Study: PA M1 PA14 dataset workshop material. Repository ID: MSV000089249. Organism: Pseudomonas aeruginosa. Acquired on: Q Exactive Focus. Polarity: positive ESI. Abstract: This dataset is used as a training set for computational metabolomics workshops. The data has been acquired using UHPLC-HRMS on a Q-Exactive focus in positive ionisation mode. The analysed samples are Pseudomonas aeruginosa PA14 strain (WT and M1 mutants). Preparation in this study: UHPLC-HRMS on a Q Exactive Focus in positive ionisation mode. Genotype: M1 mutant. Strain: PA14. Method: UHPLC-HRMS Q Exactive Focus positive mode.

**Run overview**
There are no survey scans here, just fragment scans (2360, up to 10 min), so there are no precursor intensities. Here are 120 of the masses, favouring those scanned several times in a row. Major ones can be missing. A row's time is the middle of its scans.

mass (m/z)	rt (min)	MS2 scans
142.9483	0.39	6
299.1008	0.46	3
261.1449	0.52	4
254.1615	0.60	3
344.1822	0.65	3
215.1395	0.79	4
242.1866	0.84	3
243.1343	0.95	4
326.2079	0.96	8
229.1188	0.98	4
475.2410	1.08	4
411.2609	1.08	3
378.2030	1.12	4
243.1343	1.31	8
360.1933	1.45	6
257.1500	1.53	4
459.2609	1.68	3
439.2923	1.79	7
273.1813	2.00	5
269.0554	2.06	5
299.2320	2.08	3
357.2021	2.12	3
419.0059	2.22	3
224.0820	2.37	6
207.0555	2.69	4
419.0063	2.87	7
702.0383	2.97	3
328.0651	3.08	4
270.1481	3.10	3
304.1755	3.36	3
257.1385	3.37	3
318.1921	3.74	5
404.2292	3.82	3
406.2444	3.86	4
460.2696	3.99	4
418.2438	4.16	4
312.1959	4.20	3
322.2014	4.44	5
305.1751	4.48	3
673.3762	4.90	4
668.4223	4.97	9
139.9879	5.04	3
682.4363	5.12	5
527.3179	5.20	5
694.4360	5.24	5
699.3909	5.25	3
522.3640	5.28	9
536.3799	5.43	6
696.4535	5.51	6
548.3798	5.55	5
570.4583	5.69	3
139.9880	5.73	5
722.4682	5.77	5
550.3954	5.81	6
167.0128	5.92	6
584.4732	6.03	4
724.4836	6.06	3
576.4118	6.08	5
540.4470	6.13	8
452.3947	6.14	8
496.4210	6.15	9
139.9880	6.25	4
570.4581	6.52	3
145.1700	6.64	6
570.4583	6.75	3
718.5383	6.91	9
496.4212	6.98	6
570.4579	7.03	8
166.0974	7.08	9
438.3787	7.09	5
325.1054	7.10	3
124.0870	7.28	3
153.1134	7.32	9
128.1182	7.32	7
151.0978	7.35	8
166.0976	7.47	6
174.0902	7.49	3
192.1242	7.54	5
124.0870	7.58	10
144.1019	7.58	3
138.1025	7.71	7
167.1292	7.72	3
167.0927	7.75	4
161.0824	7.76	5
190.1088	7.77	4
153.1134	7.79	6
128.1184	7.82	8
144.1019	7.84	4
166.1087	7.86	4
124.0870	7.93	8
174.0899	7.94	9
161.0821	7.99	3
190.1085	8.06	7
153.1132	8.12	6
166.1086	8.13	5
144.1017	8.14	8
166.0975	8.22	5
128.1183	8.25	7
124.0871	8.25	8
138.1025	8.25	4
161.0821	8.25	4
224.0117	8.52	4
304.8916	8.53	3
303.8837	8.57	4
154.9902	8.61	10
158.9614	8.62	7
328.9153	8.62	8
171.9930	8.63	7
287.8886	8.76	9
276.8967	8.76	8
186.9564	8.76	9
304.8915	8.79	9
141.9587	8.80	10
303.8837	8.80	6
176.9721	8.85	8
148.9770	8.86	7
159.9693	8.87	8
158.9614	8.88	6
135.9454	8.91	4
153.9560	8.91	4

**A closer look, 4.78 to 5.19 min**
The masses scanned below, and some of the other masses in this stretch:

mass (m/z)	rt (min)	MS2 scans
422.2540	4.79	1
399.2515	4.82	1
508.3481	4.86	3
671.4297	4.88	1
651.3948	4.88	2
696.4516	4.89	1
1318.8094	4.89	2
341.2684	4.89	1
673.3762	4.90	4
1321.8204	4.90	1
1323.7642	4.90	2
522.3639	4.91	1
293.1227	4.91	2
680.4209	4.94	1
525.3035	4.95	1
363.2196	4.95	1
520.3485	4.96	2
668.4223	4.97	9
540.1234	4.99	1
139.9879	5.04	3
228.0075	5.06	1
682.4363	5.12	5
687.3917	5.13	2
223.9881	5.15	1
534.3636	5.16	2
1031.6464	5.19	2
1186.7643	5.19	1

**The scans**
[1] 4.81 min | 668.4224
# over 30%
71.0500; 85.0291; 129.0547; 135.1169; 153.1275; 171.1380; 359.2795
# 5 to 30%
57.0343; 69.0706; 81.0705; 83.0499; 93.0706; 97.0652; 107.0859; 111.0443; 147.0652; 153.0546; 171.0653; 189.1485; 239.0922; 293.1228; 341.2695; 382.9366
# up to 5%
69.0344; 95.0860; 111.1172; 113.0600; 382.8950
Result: Likely formula C32H58O13 ([M+NH4]+, ion C32H62NO13+).
Chance of each structure for C32H58O13 [M+NH4]+:
  Rha-Rha-C10-C10, CCCCCCCC(CC(=O)O)OC(=O)CC(CCCCCCC)OC1OC(C)C(O)C(O)C1OC1OC(C)C(O)C(O)C1O: 33%
  CCCCCCCC(CC(=O)O)OC(=O)CC(CCCCCCC)OC1OC(C)C(O)C(OC2OC(C)C(O)C(O)C2O)C1O: 6%
  not listed: 61%
Assigned peaks:
  57.0343 C3H5O+
  69.0344 C4H5O+
  69.0706 C5H9+
  71.0500 C4H7O+
  81.0705 C6H9+
  83.0499 C5H7O+
  85.0291 C4H5O2+
  93.0706 C7H9+
  95.0860 C7H11+
  97.0652 C6H9O+
  107.0859 C8H11+
  111.0443 C6H7O2+
  111.1172 C8H15+
  113.0600 C6H9O2+
  129.0547 C6H9O3+
  135.1169 C10H15+
  147.0652 C6H11O4+
  153.0546 C8H9O3+
  153.1275 C10H17O+
  171.0653 C8H11O4+
  171.1380 C10H19O2+
  189.1485 C10H21O3+
  239.0922 C12H15O5+
  293.1228 C12H21O8+
  341.2695 C20H37O4+
  359.2795 C20H39O5+

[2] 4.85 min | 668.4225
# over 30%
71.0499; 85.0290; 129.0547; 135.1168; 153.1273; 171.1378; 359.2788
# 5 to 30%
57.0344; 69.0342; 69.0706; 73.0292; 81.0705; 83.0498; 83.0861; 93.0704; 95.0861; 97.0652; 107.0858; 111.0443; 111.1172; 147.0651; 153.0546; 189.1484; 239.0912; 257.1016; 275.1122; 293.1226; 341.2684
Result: Likely formula C32H58O13 ([M+NH4]+, ion C32H62NO13+).
Chance of each structure for C32H58O13 [M+NH4]+:
  Rha-Rha-C10-C10, CCCCCCCC(CC(=O)O)OC(=O)CC(CCCCCCC)OC1OC(C)C(O)C(O)C1OC1OC(C)C(O)C(O)C1O: 33%
  CCCCCCCC(CC(=O)O)OC(=O)CC(CCCCCCC)OC1OC(C)C(O)C(OC2OC(C)C(O)C(O)C2O)C1O: 6%
  not listed: 61%
Assigned peaks:
  57.0344 C3H5O+
  69.0342 C4H5O+
  69.0706 C5H9+
  71.0499 C4H7O+
  73.0292 C3H5O2+
  81.0705 C6H9+
  83.0498 C5H7O+
  83.0861 C6H11+
  85.0290 C4H5O2+
  93.0704 C7H9+
  95.0861 C7H11+
  97.0652 C6H9O+
  107.0858 C8H11+
  111.0443 C6H7O2+
  111.1172 C8H15+
  129.0547 C6H9O3+
  135.1168 C10H15+
  147.0651 C6H11O4+
  153.0546 C8H9O3+
  153.1273 C10H17O+
  171.1378 C10H19O2+
  189.1484 C10H21O3+
  239.0912 C12H15O5+
  341.2684 C20H37O4+
  359.2788 C20H39O5+

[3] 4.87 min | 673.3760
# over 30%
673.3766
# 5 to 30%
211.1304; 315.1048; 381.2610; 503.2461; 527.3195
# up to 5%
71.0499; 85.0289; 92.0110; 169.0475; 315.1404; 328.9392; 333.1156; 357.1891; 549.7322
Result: Elutes with scan 1, and the two masses fit one molecule, C32H58O13, as [M+NH4]+ there and [M+Na]+ here. Tentatively Rha-Rha-C10-C10, CCCCCCCC(CC(=O)O)OC(=O)CC(CCCCCCC)OC1OC(C)C(O)C(O)C1OC1OC(C)C(O)C(O)C1O or a related isomer (C32H58O13, [M+Na]+).
Assigned peaks:
  169.0475 C6H10NaO4+
  211.1304 C10H20NaO3+
  315.1048 C12H20NaO8+
  333.1156 C12H22NaO9+
  357.1891 C16H30NaO7+
  381.2610 C20H38NaO5+
  503.2461 C22H40NaO11+
  527.3195 C26H48NaO9+
  673.3766 C32H58NaO13+ precursor

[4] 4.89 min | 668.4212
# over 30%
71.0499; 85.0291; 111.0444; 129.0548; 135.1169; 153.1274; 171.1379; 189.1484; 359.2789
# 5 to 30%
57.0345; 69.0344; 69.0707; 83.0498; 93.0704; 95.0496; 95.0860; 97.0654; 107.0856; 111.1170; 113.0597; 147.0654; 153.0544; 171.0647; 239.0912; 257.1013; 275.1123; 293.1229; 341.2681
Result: Elutes with scan 3, and the two masses fit one molecule, C32H58O13, as [M+Na]+ there and [M+NH4]+ here. The ion is then C32H62NO13+.
Chance of each structure for C32H58O13 [M+NH4]+:
  Rha-Rha-C10-C10, CCCCCCCC(CC(=O)O)OC(=O)CC(CCCCCCC)OC1OC(C)C(O)C(O)C1OC1OC(C)C(O)C(O)C1O: 33%
  CCCCCCCC(CC(=O)O)OC(=O)CC(CCCCCCC)OC1OC(C)C(O)C(OC2OC(C)C(O)C(O)C2O)C1O: 6%
  not listed: 61%
Assigned peaks:
  57.0345 C3H5O+
  69.0344 C4H5O+
  69.0707 C5H9+
  71.0499 C4H7O+
  83.0498 C5H7O+
  85.0291 C4H5O2+
  93.0704 C7H9+
  95.0496 C6H7O+
  95.0860 C7H11+
  97.0654 C6H9O+
  107.0856 C8H11+
  111.0444 C6H7O2+
  111.1170 C8H15+
  113.0597 C6H9O2+
  129.0548 C6H9O3+
  135.1169 C10H15+
  147.0654 C6H11O4+
  153.0544 C8H9O3+
  153.1274 C10H17O+
  171.0647 C8H11O4+
  171.1379 C10H19O2+
  189.1484 C10H21O3+
  239.0912 C12H15O5+
  275.1123 C12H19O7+
  293.1229 C12H21O8+
  359.2789 C20H39O5+

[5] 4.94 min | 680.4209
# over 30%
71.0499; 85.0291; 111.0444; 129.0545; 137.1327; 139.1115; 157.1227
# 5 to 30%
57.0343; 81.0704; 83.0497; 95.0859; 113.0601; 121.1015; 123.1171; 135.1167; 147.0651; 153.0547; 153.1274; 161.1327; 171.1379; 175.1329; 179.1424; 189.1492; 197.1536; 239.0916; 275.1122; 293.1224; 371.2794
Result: Low-mass fragments fit 161.1327 C12H17+, 157.1227 C9H17O2+, 137.1327 C10H17+, 135.1167 C10H15+, 123.1171 C9H15+, 121.1015 C9H13+, 113.0601 C6H9O2+, 111.0444 C6H7O2+, 95.0859 C7H11+, 85.0291 C4H5O2+, 83.0497 C5H7O+, 81.0704 C6H9+, 71.0499 C4H7O+, 57.0343 C3H5O+.

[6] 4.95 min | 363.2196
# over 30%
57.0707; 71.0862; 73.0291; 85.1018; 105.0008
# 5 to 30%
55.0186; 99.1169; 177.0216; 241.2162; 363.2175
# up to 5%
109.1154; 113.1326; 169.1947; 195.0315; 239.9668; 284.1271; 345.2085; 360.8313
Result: Tentative composition C18H35O5S+.
Chance of each structure for C18H34O5S [M+H]+:
  CCCCCCCCCCCCOC(=O)CCS(=O)CCC(=O)O (in silico): 17%
  not listed: 83%
Assigned peaks:
  55.0186 C3H3O+
  57.0707 C4H9+
  71.0862 C5H11+
  73.0291 C3H5O2+
  85.1018 C6H13+
  99.1169 C7H15+
  105.0008 C3H5O2S+
  177.0216 C6H9O4S+
  241.2162 C15H29O2+
  363.2175 C18H35O5S+ precursor

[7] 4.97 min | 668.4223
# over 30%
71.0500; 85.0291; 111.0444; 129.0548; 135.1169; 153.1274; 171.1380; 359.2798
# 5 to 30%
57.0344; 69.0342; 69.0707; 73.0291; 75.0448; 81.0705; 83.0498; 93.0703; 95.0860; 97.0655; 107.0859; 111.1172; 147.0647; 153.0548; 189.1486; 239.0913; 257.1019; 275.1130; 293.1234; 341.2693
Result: Elutes with scan 3, and the two masses fit one molecule, C32H58O13, as [M+Na]+ there and [M+NH4]+ here. So this ion is probably C32H62NO13+.
Chance of each structure for C32H58O13 [M+NH4]+:
  Rha-Rha-C10-C10, CCCCCCCC(CC(=O)O)OC(=O)CC(CCCCCCC)OC1OC(C)C(O)C(O)C1OC1OC(C)C(O)C(O)C1O: 33%
  CCCCCCCC(CC(=O)O)OC(=O)CC(CCCCCCC)OC1OC(C)C(O)C(OC2OC(C)C(O)C(O)C2O)C1O: 6%
  not listed: 61%
Assigned peaks:
  57.0344 C3H5O+
  69.0342 C4H5O+
  69.0707 C5H9+
  71.0500 C4H7O+
  73.0291 C3H5O2+
  75.0448 C3H7O2+
  81.0705 C6H9+
  83.0498 C5H7O+
  85.0291 C4H5O2+
  93.0703 C7H9+
  95.0860 C7H11+
  97.0655 C6H9O+
  107.0859 C8H11+
  111.0444 C6H7O2+
  111.1172 C8H15+
  129.0548 C6H9O3+
  135.1169 C10H15+
  147.0647 C6H11O4+
  153.0548 C8H9O3+
  153.1274 C10H17O+
  171.1380 C10H19O2+
  189.1486 C10H21O3+
  239.0913 C12H15O5+
  257.1019 C12H17O6+
  275.1130 C12H19O7+
  293.1234 C12H21O8+
  341.2693 C20H37O4+
  359.2798 C20H39O5+

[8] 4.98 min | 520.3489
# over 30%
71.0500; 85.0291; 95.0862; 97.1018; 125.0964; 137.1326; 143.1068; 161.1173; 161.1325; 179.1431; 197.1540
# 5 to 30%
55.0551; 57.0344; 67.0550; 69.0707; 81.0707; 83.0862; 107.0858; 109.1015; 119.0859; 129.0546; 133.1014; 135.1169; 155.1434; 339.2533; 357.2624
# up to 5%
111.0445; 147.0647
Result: Likely formula C26H46O9 ([M+NH4]+, ion C26H50NO9+).
Assigned peaks:
  55.0551 C4H7+
  57.0344 C3H5O+
  67.0550 C5H7+
  69.0707 C5H9+
  71.0500 C4H7O+
  81.0707 C6H9+
  83.0862 C6H11+
  85.0291 C4H5O2+
  95.0862 C7H11+
  97.1018 C7H13+
  107.0858 C8H11+
  109.1015 C8H13+
  111.0445 C6H7O2+
  119.0859 C9H11+
  125.0964 C8H13O+
  129.0546 C6H9O3+
  133.1014 C10H13+
  135.1169 C10H15+
  137.1326 C10H17+
  143.1068 C8H15O2+
  147.0647 C6H11O4+
  155.1434 C10H19O+
  161.1173 C8H17O3+
  161.1325 C12H17+
  179.1431 C12H19O+
  197.1540 C12H21O2+
  339.2533 C20H35O4+

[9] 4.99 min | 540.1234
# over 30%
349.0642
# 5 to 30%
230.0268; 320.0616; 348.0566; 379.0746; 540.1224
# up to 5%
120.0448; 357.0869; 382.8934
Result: Candidate ion formulas, none certain: C18H27N3O14P+ 0.08.

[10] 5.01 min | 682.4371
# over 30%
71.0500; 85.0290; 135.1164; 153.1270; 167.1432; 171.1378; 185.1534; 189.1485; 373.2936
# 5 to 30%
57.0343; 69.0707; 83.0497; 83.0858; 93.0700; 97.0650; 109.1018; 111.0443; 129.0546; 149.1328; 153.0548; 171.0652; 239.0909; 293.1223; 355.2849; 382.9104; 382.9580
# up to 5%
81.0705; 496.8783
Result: Likely formula C33H60O13 ([M+NH4]+, ion C33H64NO13+).
Assigned peaks:
  57.0343 C3H5O+
  69.0707 C5H9+
  71.0500 C4H7O+
  81.0705 C6H9+
  83.0497 C5H7O+
  83.0858 C6H11+
  85.0290 C4H5O2+
  93.0700 C7H9+
  97.0650 C6H9O+
  109.1018 C8H13+
  111.0443 C6H7O2+
  129.0546 C6H9O3+
  135.1164 C10H15+
  149.1328 C11H17+
  153.0548 C8H9O3+
  153.1270 C10H17O+
  167.1432 C11H19O+
  171.0652 C8H11O4+
  171.1378 C10H19O2+
  185.1534 C11H21O2+
  189.1485 C10H21O3+
  355.2849 C21H39O4+

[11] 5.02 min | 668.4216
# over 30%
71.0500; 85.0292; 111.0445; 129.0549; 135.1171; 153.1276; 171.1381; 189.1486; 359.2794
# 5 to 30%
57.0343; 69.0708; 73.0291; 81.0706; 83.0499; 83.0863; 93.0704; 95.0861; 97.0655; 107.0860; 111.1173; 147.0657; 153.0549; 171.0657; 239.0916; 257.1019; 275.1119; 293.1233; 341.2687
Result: Elutes with scan 3, and together they fit one molecule, C32H58O13, as [M+Na]+ there and [M+NH4]+ here. That would make the ion C32H62NO13+.
Chance of each structure for C32H58O13 [M+NH4]+:
  Rha-Rha-C10-C10, CCCCCCCC(CC(=O)O)OC(=O)CC(CCCCCCC)OC1OC(C)C(O)C(O)C1OC1OC(C)C(O)C(O)C1O: 33%
  CCCCCCCC(CC(=O)O)OC(=O)CC(CCCCCCC)OC1OC(C)C(O)C(OC2OC(C)C(O)C(O)C2O)C1O: 6%
  not listed: 61%
Assigned peaks:
  57.0343 C3H5O+
  69.0708 C5H9+
  71.0500 C4H7O+
  73.0291 C3H5O2+
  81.0706 C6H9+
  83.0499 C5H7O+
  83.0863 C6H11+
  85.0292 C4H5O2+
  93.0704 C7H9+
  95.0861 C7H11+
  97.0655 C6H9O+
  107.0860 C8H11+
  111.0445 C6H7O2+
  111.1173 C8H15+
  129.0549 C6H9O3+
  135.1171 C10H15+
  147.0657 C6H11O4+
  153.0549 C8H9O3+
  153.1276 C10H17O+
  171.0657 C8H11O4+
  171.1381 C10H19O2+
  189.1486 C10H21O3+
  239.0916 C12H15O5+
  257.1019 C12H17O6+
  293.1233 C12H21O8+
  341.2687 C20H37O4+
  359.2794 C20H39O5+

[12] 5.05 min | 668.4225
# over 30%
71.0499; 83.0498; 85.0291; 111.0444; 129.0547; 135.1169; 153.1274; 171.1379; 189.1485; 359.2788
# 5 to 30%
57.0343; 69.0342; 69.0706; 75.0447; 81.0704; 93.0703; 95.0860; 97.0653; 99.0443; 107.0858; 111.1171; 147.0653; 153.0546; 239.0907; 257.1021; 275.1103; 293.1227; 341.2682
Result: Elutes with scan 3, and the two masses fit one molecule, C32H58O13, as [M+Na]+ there and [M+NH4]+ here. So this ion is probably C32H62NO13+.
Chance of each structure for C32H58O13 [M+NH4]+:
  Rha-Rha-C10-C10, CCCCCCCC(CC(=O)O)OC(=O)CC(CCCCCCC)OC1OC(C)C(O)C(O)C1OC1OC(C)C(O)C(O)C1O: 33%
  CCCCCCCC(CC(=O)O)OC(=O)CC(CCCCCCC)OC1OC(C)C(O)C(OC2OC(C)C(O)C(O)C2O)C1O: 6%
  not listed: 61%
Assigned peaks:
  57.0343 C3H5O+
  69.0342 C4H5O+
  69.0706 C5H9+
  71.0499 C4H7O+
  75.0447 C3H7O2+
  81.0704 C6H9+
  83.0498 C5H7O+
  85.0291 C4H5O2+
  93.0703 C7H9+
  95.0860 C7H11+
  97.0653 C6H9O+
  99.0443 C5H7O2+
  107.0858 C8H11+
  111.0444 C6H7O2+
  111.1171 C8H15+
  129.0547 C6H9O3+
  135.1169 C10H15+
  147.0653 C6H11O4+
  153.0546 C8H9O3+
  153.1274 C10H17O+
  171.1379 C10H19O2+
  189.1485 C10H21O3+
  257.1021 C12H17O6+
  359.2788 C20H39O5+

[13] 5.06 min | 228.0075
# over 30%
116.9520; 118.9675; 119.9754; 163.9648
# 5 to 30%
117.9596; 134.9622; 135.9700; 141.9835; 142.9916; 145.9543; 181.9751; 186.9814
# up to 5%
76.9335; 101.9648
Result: Likely inorganic or metal-containing ion.

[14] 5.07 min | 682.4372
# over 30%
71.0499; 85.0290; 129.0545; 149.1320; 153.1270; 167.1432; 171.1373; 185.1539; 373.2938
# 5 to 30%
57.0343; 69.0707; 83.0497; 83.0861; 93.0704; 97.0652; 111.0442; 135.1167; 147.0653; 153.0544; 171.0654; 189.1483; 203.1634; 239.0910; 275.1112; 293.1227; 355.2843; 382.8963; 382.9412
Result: Likely formula C33H60O13 ([M+NH4]+, ion C33H64NO13+).
Assigned peaks:
  57.0343 C3H5O+
  69.0707 C5H9+
  71.0499 C4H7O+
  83.0497 C5H7O+
  83.0861 C6H11+
  85.0290 C4H5O2+
  93.0704 C7H9+
  97.0652 C6H9O+
  111.0442 C6H7O2+
  129.0545 C6H9O3+
  135.1167 C10H15+
  147.0653 C6H11O4+
  149.1320 C11H17+
  153.0544 C8H9O3+
  153.1270 C10H17O+
  167.1432 C11H19O+
  171.0654 C8H11O4+
  185.1539 C11H21O2+
  189.1483 C10H21O3+
  355.2843 C21H39O4+

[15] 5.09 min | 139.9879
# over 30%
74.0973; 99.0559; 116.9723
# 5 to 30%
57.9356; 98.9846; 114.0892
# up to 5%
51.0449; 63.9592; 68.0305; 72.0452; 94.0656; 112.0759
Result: Likely inorganic or metal-containing ion. This scan alone may not settle the call.

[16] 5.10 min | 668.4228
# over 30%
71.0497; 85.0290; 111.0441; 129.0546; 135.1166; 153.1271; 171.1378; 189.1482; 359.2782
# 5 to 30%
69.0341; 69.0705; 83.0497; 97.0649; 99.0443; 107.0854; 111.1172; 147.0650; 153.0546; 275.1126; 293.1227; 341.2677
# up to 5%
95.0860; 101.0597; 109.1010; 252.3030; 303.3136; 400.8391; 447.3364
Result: This mass peaks at the same time as that of scan 3, and the two masses fit one molecule, C32H58O13, as [M+Na]+ there and [M+NH4]+ here. The ion is then C32H62NO13+.
Chance of each structure for C32H58O13 [M+NH4]+:
  Rha-Rha-C10-C10, CCCCCCCC(CC(=O)O)OC(=O)CC(CCCCCCC)OC1OC(C)C(O)C(O)C1OC1OC(C)C(O)C(O)C1O: 33%
  CCCCCCCC(CC(=O)O)OC(=O)CC(CCCCCCC)OC1OC(C)C(O)C(OC2OC(C)C(O)C(O)C2O)C1O: 6%
  not listed: 61%
Assigned peaks:
  69.0341 C4H5O+
  69.0705 C5H9+
  71.0497 C4H7O+
  83.0497 C5H7O+
  85.0290 C4H5O2+
  95.0860 C7H11+
  97.0649 C6H9O+
  99.0443 C5H7O2+
  101.0597 C5H9O2+
  107.0854 C8H11+
  109.1010 C8H13+
  111.0441 C6H7O2+
  111.1172 C8H15+
  129.0546 C6H9O3+
  135.1166 C10H15+
  147.0650 C6H11O4+
  153.0546 C8H9O3+
  153.1271 C10H17O+
  171.1378 C10H19O2+
  189.1482 C10H21O3+
  275.1126 C12H19O7+

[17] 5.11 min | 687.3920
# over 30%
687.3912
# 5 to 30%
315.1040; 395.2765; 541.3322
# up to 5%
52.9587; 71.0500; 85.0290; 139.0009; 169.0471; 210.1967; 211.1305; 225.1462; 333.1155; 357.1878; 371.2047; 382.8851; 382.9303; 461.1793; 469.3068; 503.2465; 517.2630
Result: Comes out with scan 10, and the two masses fit one molecule, C33H60O13, as [M+NH4]+ there and [M+Na]+ here. The ion is then C33H60NaO13+.

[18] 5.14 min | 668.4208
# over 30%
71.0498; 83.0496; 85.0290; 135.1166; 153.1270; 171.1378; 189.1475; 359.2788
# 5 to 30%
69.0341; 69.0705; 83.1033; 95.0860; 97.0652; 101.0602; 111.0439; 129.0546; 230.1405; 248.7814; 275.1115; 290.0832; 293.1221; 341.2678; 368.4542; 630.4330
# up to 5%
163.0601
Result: This mass peaks at the same time as that of scan 3, and the two masses fit one molecule, C32H58O13, as [M+Na]+ there and [M+NH4]+ here. So this ion is probably C32H62NO13+.
Chance of each structure for C32H58O13 [M+NH4]+:
  Rha-Rha-C10-C10, CCCCCCCC(CC(=O)O)OC(=O)CC(CCCCCCC)OC1OC(C)C(O)C(O)C1OC1OC(C)C(O)C(O)C1O: 33%
  CCCCCCCC(CC(=O)O)OC(=O)CC(CCCCCCC)OC1OC(C)C(O)C(OC2OC(C)C(O)C(O)C2O)C1O: 6%
  not listed: 61%
Assigned peaks:
  69.0341 C4H5O+
  69.0705 C5H9+
  71.0498 C4H7O+
  83.0496 C5H7O+
  85.0290 C4H5O2+
  95.0860 C7H11+
  97.0652 C6H9O+
  101.0602 C5H9O2+
  111.0439 C6H7O2+
  129.0546 C6H9O3+
  135.1166 C10H15+
  153.1270 C10H17O+
  163.0601 C6H11O5+
  171.1378 C10H19O2+
  290.0832 C18H12NO3+

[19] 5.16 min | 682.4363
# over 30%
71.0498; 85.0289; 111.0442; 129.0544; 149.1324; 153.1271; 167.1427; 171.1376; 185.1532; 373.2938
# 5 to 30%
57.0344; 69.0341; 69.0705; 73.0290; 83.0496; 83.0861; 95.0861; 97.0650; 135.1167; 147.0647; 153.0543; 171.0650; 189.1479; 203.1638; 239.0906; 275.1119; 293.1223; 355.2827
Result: Likely formula C33H60O13 ([M+NH4]+, ion C33H64NO13+).
Assigned peaks:
  57.0344 C3H5O+
  69.0341 C4H5O+
  69.0705 C5H9+
  71.0498 C4H7O+
  73.0290 C3H5O2+
  83.0496 C5H7O+
  83.0861 C6H11+
  85.0289 C4H5O2+
  95.0861 C7H11+
  97.0650 C6H9O+
  111.0442 C6H7O2+
  129.0544 C6H9O3+
  135.1167 C10H15+
  147.0647 C6H11O4+
  149.1324 C11H17+
  153.0543 C8H9O3+
  153.1271 C10H17O+
  167.1427 C11H19O+
  171.0650 C8H11O4+
  171.1376 C10H19O2+
  185.1532 C11H21O2+

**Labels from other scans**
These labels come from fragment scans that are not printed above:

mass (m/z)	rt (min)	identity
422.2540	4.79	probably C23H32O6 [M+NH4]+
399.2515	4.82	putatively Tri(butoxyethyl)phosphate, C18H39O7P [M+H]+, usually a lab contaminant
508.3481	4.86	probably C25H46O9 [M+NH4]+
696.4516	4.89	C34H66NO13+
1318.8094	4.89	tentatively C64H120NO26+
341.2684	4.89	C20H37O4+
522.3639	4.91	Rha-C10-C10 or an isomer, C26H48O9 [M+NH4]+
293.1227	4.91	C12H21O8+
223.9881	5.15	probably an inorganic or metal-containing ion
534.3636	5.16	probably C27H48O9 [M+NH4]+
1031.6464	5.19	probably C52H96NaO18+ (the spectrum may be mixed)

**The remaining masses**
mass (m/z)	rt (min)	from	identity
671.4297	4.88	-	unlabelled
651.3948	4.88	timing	probably [M+H]+ of the molecule that gives 673.3762 (tentatively Rha-Rha-C10-C10 or an isomer)
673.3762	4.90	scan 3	tentatively Rha-Rha-C10-C10 or an isomer, C32H58O13 [M+Na]+
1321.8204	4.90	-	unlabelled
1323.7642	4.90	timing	probably [2M+Na]+ of the molecule that gives 673.3762 (tentatively Rha-Rha-C10-C10 or an isomer)
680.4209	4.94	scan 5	unlabelled
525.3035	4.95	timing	probably [M+Na]+ of the molecule that gives 520.3485 (C26H46O9)
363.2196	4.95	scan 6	tentatively C18H35O5S+
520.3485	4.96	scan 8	probably C26H46O9 [M+NH4]+
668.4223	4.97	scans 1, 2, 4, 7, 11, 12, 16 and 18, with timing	probably [M+NH4]+ of the molecule that gives 673.3762 (tentatively Rha-Rha-C10-C10 or an isomer)
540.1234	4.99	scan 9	unlabelled
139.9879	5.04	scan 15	probably an inorganic or metal-containing ion
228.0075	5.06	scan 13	probably an inorganic or metal-containing ion
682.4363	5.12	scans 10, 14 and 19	probably C33H60O13 [M+NH4]+
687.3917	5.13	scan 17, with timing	probably [M+Na]+ of the molecule that gives 682.4363 (C33H60O13)
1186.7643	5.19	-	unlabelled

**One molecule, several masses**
- At 4.90 min, 4 masses probably come from one molecule, tentatively Rha-Rha-C10-C10 or an isomer (C32H58O13): 673.3762 [M+Na]+, 651.3948 [M+H]+, 668.4223 [M+NH4]+ and 1323.7642 [2M+Na]+.
- At 4.96 min, 2 masses probably come from one molecule, C26H46O9: 520.3485 [M+NH4]+ and 525.3035 [M+Na]+.
- At 5.12 min, 2 masses probably come from one molecule, C33H60O13: 682.4363 [M+NH4]+ and 687.3917 [M+Na]+.